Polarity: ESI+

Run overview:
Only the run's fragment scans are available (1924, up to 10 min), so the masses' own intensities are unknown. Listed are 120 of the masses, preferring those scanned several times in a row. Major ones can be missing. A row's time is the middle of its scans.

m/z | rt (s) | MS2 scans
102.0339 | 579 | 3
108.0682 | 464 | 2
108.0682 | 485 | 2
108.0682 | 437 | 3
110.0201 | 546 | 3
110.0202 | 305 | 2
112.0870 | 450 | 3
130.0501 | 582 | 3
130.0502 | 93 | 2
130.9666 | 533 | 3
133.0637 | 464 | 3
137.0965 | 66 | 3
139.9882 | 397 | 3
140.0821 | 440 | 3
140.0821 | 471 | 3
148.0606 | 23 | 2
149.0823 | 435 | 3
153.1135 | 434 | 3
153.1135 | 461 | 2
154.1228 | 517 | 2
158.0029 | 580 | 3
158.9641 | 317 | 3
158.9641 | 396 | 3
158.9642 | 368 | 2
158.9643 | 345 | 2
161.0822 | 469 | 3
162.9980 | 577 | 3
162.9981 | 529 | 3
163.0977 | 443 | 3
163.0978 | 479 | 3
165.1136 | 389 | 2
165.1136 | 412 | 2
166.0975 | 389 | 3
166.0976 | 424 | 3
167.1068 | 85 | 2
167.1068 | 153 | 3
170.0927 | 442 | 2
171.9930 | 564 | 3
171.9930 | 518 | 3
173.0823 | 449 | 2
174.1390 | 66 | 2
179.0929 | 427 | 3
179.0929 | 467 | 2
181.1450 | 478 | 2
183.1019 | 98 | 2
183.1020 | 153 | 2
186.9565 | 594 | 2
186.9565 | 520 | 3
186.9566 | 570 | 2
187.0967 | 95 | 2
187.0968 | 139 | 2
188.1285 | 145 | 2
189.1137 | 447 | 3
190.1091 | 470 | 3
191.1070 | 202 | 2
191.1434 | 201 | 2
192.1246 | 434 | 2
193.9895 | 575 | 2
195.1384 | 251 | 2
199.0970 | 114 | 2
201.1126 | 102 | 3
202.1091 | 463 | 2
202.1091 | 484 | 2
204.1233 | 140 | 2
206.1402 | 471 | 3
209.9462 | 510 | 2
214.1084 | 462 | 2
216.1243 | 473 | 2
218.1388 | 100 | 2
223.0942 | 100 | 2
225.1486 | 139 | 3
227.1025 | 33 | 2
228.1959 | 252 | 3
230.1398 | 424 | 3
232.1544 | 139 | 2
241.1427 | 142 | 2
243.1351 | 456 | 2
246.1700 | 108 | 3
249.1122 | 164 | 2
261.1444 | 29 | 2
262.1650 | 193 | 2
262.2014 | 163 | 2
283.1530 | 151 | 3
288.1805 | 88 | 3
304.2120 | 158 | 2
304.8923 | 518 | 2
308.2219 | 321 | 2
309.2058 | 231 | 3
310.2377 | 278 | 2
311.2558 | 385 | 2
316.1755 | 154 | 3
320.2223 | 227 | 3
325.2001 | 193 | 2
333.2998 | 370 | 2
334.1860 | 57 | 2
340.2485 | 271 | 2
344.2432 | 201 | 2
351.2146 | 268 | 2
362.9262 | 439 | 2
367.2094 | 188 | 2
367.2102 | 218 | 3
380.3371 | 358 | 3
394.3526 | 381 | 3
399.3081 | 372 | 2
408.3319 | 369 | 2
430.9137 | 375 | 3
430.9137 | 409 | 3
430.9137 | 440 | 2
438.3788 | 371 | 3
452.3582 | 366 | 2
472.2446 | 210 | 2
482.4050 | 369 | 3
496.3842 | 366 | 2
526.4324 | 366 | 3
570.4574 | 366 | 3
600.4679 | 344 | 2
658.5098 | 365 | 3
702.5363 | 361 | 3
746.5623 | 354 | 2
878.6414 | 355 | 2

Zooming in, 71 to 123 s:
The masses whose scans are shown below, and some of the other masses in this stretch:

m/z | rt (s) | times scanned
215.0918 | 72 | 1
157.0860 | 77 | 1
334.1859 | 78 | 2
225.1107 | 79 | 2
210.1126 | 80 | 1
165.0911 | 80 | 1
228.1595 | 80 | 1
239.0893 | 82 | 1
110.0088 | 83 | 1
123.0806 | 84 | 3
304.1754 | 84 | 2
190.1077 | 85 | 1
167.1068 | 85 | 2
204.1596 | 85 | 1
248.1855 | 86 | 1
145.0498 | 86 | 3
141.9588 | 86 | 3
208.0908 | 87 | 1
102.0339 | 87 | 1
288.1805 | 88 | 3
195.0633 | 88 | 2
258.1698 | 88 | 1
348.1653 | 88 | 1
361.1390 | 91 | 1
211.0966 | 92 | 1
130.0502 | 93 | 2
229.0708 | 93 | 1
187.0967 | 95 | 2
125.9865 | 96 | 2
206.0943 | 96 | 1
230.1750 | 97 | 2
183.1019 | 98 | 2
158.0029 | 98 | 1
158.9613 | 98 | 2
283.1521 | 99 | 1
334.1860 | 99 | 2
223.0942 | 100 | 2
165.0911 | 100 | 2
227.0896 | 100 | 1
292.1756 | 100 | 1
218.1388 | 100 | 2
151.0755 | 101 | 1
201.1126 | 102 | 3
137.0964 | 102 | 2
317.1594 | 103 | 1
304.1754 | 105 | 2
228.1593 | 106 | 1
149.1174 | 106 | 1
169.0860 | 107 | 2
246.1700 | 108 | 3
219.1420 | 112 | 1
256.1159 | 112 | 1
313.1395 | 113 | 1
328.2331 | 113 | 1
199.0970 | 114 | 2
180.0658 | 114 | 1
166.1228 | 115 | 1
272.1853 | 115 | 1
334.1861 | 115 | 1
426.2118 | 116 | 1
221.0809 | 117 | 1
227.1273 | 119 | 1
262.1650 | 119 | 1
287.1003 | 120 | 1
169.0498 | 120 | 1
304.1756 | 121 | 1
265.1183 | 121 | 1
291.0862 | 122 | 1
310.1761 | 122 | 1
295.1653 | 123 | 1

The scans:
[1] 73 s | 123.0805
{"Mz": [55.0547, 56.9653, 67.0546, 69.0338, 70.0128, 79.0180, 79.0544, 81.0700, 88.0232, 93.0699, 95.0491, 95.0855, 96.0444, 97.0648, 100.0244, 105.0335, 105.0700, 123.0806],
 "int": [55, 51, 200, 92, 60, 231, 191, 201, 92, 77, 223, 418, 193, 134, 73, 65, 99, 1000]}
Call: Ion C8H11O+, likely [M+H]+ of C8H10O; structure open.
Fragment ions: 55.0547: C4H7+; 67.0546: C5H7+; 69.0338: C4H5O+; 79.0180: C5H3O+; 79.0544: C6H7+; 81.0700: C6H9+; 93.0699: C7H9+; 95.0491: C6H7O+; 95.0855: C7H11+; 97.0648: C6H9O+; 105.0700: C8H9+; 123.0806: C8H11O+ precursor

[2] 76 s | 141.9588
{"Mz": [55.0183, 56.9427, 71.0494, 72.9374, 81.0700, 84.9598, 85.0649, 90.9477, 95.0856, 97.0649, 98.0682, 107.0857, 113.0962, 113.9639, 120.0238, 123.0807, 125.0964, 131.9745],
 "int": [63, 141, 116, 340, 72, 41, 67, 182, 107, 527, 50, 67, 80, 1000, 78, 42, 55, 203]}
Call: Probably not a sample metabolite as such: iron adduct ion, FeC3H4NO2+.

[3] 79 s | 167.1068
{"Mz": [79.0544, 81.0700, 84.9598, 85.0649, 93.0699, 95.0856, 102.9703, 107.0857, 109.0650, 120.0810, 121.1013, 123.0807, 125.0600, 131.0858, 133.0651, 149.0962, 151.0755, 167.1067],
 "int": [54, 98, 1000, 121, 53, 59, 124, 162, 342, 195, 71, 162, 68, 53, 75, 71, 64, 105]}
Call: Mass differences fit C2H4O2 to 107.0857. Low-mass fragments fit 149.0962 C10H13O+, 125.0600 C7H9O2+, 123.0807 C8H11O+, 121.1013 C9H13+, 120.0810 C8H10N+, 109.0650 C7H9O+, 107.0857 C8H11+, 95.0856 C7H11+, 93.0699 C7H9+, 85.0649 C5H9O+, 81.0700 C6H9+, 79.0544 C6H7+.

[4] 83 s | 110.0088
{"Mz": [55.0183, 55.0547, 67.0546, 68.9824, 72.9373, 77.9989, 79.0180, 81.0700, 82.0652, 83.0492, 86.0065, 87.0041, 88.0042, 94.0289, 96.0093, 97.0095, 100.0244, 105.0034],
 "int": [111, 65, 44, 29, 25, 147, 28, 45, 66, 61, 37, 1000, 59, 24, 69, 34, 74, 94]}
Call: Probably not a sample metabolite as such: magnesium adduct ion, MgC3H4NO2+.

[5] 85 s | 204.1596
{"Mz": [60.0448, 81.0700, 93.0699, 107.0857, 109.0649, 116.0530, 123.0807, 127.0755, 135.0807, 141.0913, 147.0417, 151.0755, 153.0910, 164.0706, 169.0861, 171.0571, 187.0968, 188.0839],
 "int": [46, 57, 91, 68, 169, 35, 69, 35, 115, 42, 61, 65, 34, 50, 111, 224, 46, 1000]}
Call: Ion formula probably C10H22NO3+. Much of the strong signal is not assigned to this ion.

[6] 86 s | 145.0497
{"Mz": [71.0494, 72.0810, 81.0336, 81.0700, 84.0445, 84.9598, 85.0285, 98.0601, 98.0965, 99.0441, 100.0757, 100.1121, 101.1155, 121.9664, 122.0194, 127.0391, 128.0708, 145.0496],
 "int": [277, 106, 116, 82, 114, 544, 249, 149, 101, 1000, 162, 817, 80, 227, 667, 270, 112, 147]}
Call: The ion is C6H9O4+. Much of the strong signal is not assigned to this ion.

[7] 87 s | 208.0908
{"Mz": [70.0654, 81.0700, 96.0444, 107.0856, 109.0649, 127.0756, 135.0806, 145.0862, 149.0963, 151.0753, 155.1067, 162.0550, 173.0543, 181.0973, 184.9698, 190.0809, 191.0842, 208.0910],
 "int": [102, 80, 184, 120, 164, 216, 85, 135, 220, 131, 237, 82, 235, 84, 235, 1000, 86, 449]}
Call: Mass differences fit H2O to 190.0809, H2O + NH3 to 173.0543. Low-mass fragments fit 149.0963 C10H13O+, 135.0806 C9H11O+, 107.0856 C8H11+, 81.0700 C6H9+, 70.0654 C4H8N+.

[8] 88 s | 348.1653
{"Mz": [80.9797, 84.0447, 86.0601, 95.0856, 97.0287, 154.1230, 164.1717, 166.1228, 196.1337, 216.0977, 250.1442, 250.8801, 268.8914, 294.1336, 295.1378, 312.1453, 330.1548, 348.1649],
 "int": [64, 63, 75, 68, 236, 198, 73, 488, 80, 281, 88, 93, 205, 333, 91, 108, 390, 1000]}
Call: The ion is C15H26NO8+.
Fragment ions: 84.0447: C4H6NO+; 86.0601: C4H8NO+; 95.0856: C7H11+; 97.0287: C5H5O2+; 154.1230: C9H16NO+; 166.1228: C10H16NO+; 196.1337: C11H18NO2+; 250.1442: C14H20NO3+; 294.1336: C15H20NO5+; 312.1453: C15H22NO6+; 330.1548: C15H24NO7+; 348.1649: C15H26NO8+ precursor

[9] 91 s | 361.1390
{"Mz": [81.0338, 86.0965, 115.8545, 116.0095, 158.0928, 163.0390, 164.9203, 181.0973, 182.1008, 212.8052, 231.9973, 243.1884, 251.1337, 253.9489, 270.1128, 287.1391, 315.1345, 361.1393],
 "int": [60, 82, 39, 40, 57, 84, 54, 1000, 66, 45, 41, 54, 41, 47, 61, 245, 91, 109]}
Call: Ion C18H21N2O6+, likely [M+H]+ of C18H20N2O6; structure open.
Fragment ions: 81.0338: C5H5O+; 86.0965: C5H12N+; 163.0390: C9H7O3+; 181.0973: C9H13N2O2+; 270.1128: C16H16NO3+; 287.1391: C16H19N2O3+; 315.1345: C17H19N2O4+; 361.1393: C18H21N2O6+ precursor

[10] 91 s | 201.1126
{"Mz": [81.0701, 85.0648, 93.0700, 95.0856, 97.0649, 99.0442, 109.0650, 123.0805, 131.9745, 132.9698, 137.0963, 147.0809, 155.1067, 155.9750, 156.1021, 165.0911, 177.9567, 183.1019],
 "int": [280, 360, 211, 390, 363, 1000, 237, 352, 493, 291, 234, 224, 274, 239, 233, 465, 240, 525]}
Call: Mass differences fit H2O to 183.1019, 2 H2O to 165.0911, CH2O2 to 155.1067, CH2O2 + H2O to 137.0963. Low-mass fragments fit 156.1021 C8H14NO2+, 155.1067 C9H15O2+, 137.0963 C9H13O+, 123.0805 C8H11O+, 109.0650 C7H9O+, 99.0442 C5H7O2+, 97.0649 C6H9O+, 95.0856 C7H11+, 93.0700 C7H9+, 85.0648 C5H9O+, 81.0701 C6H9+.

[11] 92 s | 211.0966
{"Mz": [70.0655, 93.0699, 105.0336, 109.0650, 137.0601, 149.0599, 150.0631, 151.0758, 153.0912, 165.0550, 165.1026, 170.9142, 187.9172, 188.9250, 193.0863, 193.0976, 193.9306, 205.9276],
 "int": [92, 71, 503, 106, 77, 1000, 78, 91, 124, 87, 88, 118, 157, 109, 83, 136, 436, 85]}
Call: Tentatively 2-(2-Hydroxyethoxy)ethyl benzoate, O=C(OCCOCCO)c1ccccc1 or a related isomer (C11H14O4, [M+H]+).
Fragment ions: 93.0699: C7H9+; 105.0336: C7H5O+; 109.0650: C7H9O+; 137.0601: C8H9O2+; 149.0599: C9H9O2+; 151.0758: C9H11O2+; 153.0912: C9H13O2+; 165.0550: C9H9O3+; 193.0863: C11H13O3+
Structure candidates for C11H14O4 [M+H]+, most likely first: 0.42 2-(2-Hydroxyethoxy)ethyl benzoate, O=C(OCCOCCO)c1ccccc1; 0.58 not listed

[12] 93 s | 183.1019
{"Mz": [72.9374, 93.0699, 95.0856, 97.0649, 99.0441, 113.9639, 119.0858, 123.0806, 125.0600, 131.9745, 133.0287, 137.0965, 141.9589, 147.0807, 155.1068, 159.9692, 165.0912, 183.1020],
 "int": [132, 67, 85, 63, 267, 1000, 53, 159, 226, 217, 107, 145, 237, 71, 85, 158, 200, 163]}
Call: Ion C10H15O3+, likely [M+H]+ of C10H14O3; structure open. Much of the strong signal is not assigned to this ion.

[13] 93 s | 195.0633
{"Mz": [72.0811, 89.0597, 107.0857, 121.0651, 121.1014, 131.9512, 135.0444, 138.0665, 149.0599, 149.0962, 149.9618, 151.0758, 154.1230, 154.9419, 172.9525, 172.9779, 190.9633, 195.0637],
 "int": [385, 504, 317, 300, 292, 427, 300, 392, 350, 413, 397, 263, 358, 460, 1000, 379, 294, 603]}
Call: Low-mass fragments fit 138.0665 C6H8N3O+, 89.0597 C4H9O2+.

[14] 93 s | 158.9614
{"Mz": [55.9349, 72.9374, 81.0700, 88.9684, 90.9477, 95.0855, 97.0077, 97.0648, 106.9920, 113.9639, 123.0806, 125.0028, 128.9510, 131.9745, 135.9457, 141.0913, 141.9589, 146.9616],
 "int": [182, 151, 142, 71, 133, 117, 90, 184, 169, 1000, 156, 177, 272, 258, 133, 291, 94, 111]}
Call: Likely salt cluster ion.

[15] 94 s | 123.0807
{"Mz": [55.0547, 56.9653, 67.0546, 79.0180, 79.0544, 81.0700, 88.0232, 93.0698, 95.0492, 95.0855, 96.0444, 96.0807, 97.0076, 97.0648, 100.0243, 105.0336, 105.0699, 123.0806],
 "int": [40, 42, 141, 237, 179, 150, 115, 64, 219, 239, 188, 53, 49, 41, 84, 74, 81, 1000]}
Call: Ion C8H11O+, likely [M+H]+ of C8H10O; structure open.
Fragment ions: 55.0547: C4H7+; 67.0546: C5H7+; 79.0180: C5H3O+; 79.0544: C6H7+; 81.0700: C6H9+; 93.0698: C7H9+; 95.0492: C6H7O+; 95.0855: C7H11+; 97.0648: C6H9O+; 105.0699: C8H9+; 123.0806: C8H11O+ precursor
Structure candidates for C8H10O [M+H]+, most likely first: 0.12 1-Phenylethanol, CC(O)c1ccccc1; 0.05 2-Phenylethanol, OCCc1ccccc1; 0.05 2-Methylbenzyl alcohol, Cc1ccccc1CO; 0.78 not listed

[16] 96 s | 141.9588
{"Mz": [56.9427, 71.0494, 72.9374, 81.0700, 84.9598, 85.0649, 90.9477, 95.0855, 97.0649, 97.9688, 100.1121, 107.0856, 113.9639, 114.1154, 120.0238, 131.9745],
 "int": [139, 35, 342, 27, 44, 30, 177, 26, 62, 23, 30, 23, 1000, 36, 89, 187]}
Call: Likely inorganic or metal-containing ion.

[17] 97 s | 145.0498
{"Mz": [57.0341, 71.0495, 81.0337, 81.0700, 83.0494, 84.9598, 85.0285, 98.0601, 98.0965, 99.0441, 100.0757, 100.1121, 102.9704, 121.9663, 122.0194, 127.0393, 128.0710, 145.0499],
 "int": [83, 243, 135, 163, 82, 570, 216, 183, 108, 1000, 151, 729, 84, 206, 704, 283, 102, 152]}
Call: The ion is C6H9O4+. Much of the strong signal is not assigned to this ion.

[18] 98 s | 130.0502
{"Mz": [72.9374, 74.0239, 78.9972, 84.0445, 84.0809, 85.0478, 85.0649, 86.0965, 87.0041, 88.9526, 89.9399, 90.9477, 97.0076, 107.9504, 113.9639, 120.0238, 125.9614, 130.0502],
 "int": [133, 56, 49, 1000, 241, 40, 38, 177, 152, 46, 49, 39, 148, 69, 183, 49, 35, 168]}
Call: Ion C5H8NO3+, likely [M+H]+ of C5H7NO3; structure open.

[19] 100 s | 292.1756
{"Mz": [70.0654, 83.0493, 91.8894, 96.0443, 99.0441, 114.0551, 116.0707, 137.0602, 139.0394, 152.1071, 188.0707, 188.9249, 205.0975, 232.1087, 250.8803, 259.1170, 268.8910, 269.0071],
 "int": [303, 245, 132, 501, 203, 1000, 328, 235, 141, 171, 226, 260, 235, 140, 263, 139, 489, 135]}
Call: Ion formula probably C13H26NO6+.
Fragment ions: 70.0654: C4H8N+; 83.0493: C5H7O+; 96.0443: C5H6NO+; 99.0441: C5H7O2+; 114.0551: C5H8NO2+; 116.0707: C5H10NO2+; 137.0602: C8H9O2+; 139.0394: C7H7O3+; 152.1071: C9H14NO+
Structure candidates for C13H25NO6 [M+H]+, most likely first: 0.14 2-[2-(2-ethoxyethoxy)ethoxy]ethyl 5-amino-4-oxopentanoate, CCOCCOCCOCCOC(=O)CCC(=O)CN; 0.04 CCCCCOC1OC(CO)C(O)C(O)C1NC(C)=O; 0.82 not listed

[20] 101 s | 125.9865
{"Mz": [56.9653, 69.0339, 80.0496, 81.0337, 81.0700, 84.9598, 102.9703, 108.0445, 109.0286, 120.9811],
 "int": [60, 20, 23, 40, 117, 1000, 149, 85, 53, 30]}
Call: Probably not a sample metabolite as such: calcium adduct ion, CaC3H4NO2+.

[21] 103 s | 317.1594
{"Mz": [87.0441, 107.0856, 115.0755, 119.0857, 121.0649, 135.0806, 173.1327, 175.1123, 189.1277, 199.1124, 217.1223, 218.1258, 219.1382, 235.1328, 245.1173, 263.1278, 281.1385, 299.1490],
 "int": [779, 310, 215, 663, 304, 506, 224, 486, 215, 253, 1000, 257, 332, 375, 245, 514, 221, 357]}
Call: The ion is best explained as C15H25O7+.
Fragment ions: 87.0441: C4H7O2+; 107.0856: C8H11+; 115.0755: C6H11O2+; 119.0857: C9H11+; 121.0649: C8H9O+; 135.0806: C9H11O+; 173.1327: C13H17+; 175.1123: C12H15O+; 189.1277: C13H17O+; 199.1124: C14H15O+; 217.1223: C14H17O2+; 219.1382: C14H19O2+; 235.1328: C14H19O3+; 245.1173: C15H17O3+; 263.1278: C15H19O4+; 281.1385: C15H21O5+; 299.1490: C15H23O6+

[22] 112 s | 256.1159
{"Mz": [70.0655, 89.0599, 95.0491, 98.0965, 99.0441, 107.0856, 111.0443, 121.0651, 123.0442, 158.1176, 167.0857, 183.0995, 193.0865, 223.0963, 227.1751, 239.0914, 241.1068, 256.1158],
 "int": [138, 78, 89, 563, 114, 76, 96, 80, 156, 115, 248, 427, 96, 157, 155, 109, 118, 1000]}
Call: Ion C10H19NNaO5+, likely [M+Na]+ of C10H19NO5; structure open. Likely class: Carboxylic acids and derivatives. This ion alone may not settle the call.
Fragment ions: 70.0655: C4H8N+; 89.0599: C4H9O2+; 95.0491: C6H7O+; 98.0965: C6H12N+; 99.0441: C5H7O2+; 107.0856: C8H11+; 111.0443: C6H7O2+; 121.0651: C8H9O+; 123.0442: C7H7O2+; 158.1176: C8H16NO2+; 183.0995: C8H16NaO3+; 256.1158: C10H19NNaO5+ precursor

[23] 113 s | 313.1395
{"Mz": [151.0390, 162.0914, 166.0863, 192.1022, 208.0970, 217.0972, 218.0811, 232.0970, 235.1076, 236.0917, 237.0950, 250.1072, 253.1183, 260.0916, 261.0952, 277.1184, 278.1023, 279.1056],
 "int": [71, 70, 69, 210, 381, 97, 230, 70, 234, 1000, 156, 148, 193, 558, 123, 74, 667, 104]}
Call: Ion C14H21N2O6+, likely [M+H]+ of C14H20N2O6; structure open.
Fragment ions: 151.0390: C8H7O3+; 162.0914: C10H12NO+; 166.0863: C9H12NO2+; 192.1022: C11H14NO2+; 208.0970: C11H14NO3+; 217.0972: C12H13N2O2+; 218.0811: C12H12NO3+; 232.0970: C13H14NO3+; 235.1076: C12H15N2O3+; 236.0917: C12H14NO4+; 250.1072: C13H16NO4+; 253.1183: C12H17N2O4+; 260.0916: C14H14NO4+; 277.1184: C14H17N2O4+; 278.1023: C14H16NO5+

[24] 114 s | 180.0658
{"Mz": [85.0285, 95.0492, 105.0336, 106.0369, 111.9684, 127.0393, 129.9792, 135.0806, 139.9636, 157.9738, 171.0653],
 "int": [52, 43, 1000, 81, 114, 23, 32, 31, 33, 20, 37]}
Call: The ion is C9H10NO3+. Likely class: Benzene and substituted derivatives.
Fragment ions: 85.0285: C4H5O2+; 95.0492: C6H7O+; 105.0336: C7H5O+

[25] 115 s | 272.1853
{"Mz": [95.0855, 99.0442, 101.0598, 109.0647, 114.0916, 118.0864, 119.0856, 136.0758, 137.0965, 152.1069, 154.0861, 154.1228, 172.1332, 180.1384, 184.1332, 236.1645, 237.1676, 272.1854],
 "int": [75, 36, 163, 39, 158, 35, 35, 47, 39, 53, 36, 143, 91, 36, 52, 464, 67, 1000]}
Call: Ion C14H26NO4+, likely [M+H]+ of C14H25NO4; structure open.
Fragment ions: 95.0855: C7H11+; 99.0442: C5H7O2+; 101.0598: C5H9O2+; 109.0647: C7H9O+; 114.0916: C6H12NO+; 118.0864: C5H12NO2+; 119.0856: C9H11+; 136.0758: C8H10NO+; 137.0965: C9H13O+; 152.1069: C9H14NO+; 154.0861: C8H12NO2+; 154.1228: C9H16NO+; 172.1332: C9H18NO2+; 180.1384: C11H18NO+; 184.1332: C10H18NO2+; 236.1645: C14H22NO2+; 272.1854: C14H26NO4+ precursor

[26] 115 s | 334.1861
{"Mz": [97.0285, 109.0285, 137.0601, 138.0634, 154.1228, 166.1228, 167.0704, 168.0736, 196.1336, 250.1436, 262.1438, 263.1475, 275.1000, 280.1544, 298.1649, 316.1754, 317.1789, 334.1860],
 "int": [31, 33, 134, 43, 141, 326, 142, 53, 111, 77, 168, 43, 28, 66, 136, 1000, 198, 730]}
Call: Ion C15H28NO7+, likely [M+H]+ of C15H27NO7; structure open.
Fragment ions: 137.0601: C8H9O2+; 154.1228: C9H16NO+; 166.1228: C10H16NO+; 167.0704: C9H11O3+; 196.1336: C11H18NO2+; 250.1436: C14H20NO3+; 262.1438: C15H20NO3+; 280.1544: C15H22NO4+; 298.1649: C15H24NO5+; 316.1754: C15H26NO6+; 334.1860: C15H28NO7+ precursor

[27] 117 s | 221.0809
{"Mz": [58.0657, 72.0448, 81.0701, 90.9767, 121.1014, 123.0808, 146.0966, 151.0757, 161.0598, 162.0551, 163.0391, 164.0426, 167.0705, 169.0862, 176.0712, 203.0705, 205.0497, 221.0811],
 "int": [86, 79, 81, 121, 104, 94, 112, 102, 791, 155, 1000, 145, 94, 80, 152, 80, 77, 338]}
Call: The ion is C12H13O4+.
Fragment ions: 81.0701: C6H9+; 121.1014: C9H13+; 123.0808: C8H11O+; 151.0757: C9H11O2+; 161.0598: C10H9O2+; 163.0391: C9H7O3+; 167.0705: C9H11O3+; 203.0705: C12H11O3+; 205.0497: C11H9O4+; 221.0811: C12H13O4+ precursor
Structure candidates for C12H12O4 [M+H]+, most likely first: 0.15 6-(3,4-Dihydroxyphenyl)hex-5-ene-2,4-dione, CC(=O)CC(=O)C=Cc1ccc(O)c(O)c1; 0.13 hispolon, CC(=O)C=C(O)C=Cc1ccc(O)c(O)c1; 0.72 not listed

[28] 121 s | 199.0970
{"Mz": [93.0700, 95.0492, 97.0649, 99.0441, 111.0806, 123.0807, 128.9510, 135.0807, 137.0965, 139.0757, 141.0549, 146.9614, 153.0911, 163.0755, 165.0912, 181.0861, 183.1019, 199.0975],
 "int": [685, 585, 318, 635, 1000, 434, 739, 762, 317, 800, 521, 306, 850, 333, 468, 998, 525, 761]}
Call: Ion C10H15O4+, likely [M+H]+ of C10H14O4; structure open.
Fragment ions: 93.0700: C7H9+; 95.0492: C6H7O+; 97.0649: C6H9O+; 99.0441: C5H7O2+; 111.0806: C7H11O+; 123.0807: C8H11O+; 135.0807: C9H11O+; 137.0965: C9H13O+; 139.0757: C8H11O2+; 141.0549: C7H9O3+; 153.0911: C9H13O2+; 163.0755: C10H11O2+; 181.0861: C10H13O3+; 199.0975: C10H15O4+ precursor
Structure candidates for C10H14O4 [M+H]+, most likely first: 0.06 1-(2-methyl-5-oxooxolan-2-yl)pentane-1,4-dione, CC(=O)CCC(=O)C1(C)CCC(=O)O1; 0.04 CC1(C)OOC2(O)C1=CCC1(C)OC12; 0.03 CC1C(=O)CC2CC1OOC2(C)C=O; 0.87 not listed

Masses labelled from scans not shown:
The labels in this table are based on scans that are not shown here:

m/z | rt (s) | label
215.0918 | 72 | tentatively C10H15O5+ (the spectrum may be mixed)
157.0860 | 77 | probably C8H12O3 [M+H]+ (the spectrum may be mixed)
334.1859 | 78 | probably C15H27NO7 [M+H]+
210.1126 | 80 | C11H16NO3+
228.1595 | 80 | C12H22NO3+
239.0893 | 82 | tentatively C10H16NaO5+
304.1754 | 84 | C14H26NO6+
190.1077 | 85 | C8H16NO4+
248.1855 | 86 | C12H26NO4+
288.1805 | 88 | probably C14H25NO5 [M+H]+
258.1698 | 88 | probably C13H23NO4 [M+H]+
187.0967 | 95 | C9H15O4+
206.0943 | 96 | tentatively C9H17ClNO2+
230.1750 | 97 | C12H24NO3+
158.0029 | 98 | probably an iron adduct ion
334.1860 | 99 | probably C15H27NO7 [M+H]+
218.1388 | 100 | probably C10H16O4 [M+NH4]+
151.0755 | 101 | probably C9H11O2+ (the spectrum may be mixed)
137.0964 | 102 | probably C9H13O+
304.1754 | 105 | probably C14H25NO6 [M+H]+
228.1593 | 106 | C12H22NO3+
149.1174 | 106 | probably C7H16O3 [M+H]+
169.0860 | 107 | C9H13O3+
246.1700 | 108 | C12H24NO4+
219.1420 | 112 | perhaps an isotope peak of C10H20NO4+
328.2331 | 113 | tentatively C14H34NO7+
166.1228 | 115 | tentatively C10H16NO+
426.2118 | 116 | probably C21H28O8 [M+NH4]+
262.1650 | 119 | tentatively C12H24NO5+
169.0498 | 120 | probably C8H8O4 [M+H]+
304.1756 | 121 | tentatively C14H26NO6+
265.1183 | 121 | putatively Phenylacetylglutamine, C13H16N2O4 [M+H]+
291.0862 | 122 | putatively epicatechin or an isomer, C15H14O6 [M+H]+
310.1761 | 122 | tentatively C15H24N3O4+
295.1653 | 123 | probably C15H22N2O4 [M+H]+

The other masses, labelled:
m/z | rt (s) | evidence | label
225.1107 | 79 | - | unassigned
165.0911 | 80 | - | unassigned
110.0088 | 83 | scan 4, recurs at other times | probably a magnesium adduct ion (perhaps background, or a peak's tail)
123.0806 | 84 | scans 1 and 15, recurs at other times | probably C8H10O [M+H]+ (perhaps background, or a peak's tail)
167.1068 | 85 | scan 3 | unassigned
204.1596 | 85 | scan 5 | tentatively C10H22NO3+ (the spectrum may be mixed)
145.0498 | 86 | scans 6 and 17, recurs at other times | probably C6H9O4+ (the spectrum may be mixed) (perhaps background, or a peak's tail)
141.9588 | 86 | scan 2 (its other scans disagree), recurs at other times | probably an iron adduct ion (perhaps background, or a peak's tail)
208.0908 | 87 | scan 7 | unassigned
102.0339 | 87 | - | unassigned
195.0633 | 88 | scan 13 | unassigned
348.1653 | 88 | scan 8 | C15H26NO8+
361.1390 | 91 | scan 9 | probably C18H20N2O6 [M+H]+
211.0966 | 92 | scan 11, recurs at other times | tentatively 2-(2-Hydroxyethoxy)ethyl benzoate or an isomer, C11H14O4 [M+H]+, usually a lab contaminant (perhaps background, or a peak's tail)
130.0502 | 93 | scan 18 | probably C5H7NO3 [M+H]+
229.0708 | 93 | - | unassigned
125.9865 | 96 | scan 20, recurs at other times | probably a calcium adduct ion (perhaps background, or a peak's tail)
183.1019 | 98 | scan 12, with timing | probably [M+H-H2O]+ of the molecule that gives 218.1388 (C10H16O4)
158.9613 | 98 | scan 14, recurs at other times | probably a salt cluster ion (perhaps background, or a peak's tail)
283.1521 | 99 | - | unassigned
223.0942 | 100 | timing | probably [M+Na]+ of the molecule that gives 218.1388 (C10H16O4)
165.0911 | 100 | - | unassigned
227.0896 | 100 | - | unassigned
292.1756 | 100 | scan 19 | tentatively C13H26NO6+
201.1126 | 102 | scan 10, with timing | probably [M+H]+ of the molecule that gives 218.1388 (C10H16O4)
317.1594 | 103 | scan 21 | C15H25O7+
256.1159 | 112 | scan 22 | probably C10H19NO5 [M+Na]+
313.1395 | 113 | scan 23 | probably C14H20N2O6 [M+H]+
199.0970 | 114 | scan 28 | probably C10H14O4 [M+H]+
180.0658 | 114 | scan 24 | C9H10NO3+
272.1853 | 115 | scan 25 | probably C14H25NO4 [M+H]+
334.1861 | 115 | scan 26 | probably C15H27NO7 [M+H]+
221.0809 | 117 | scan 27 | C12H13O4+
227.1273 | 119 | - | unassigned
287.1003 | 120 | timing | probably [M+Na]+ of the molecule that gives 265.1183 (putatively Phenylacetylglutamine)

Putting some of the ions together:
- At 100 s, 4 masses probably come from one molecule, C10H16O4: 218.1388 [M+NH4]+, 201.1126 [M+H]+, 223.0942 [M+Na]+ and 183.1019 [M+H-H2O]+.
- At 121 s, 2 masses probably come from one molecule, putatively Phenylacetylglutamine (C13H16N2O4): 265.1183 [M+H]+ and 287.1003 [M+Na]+.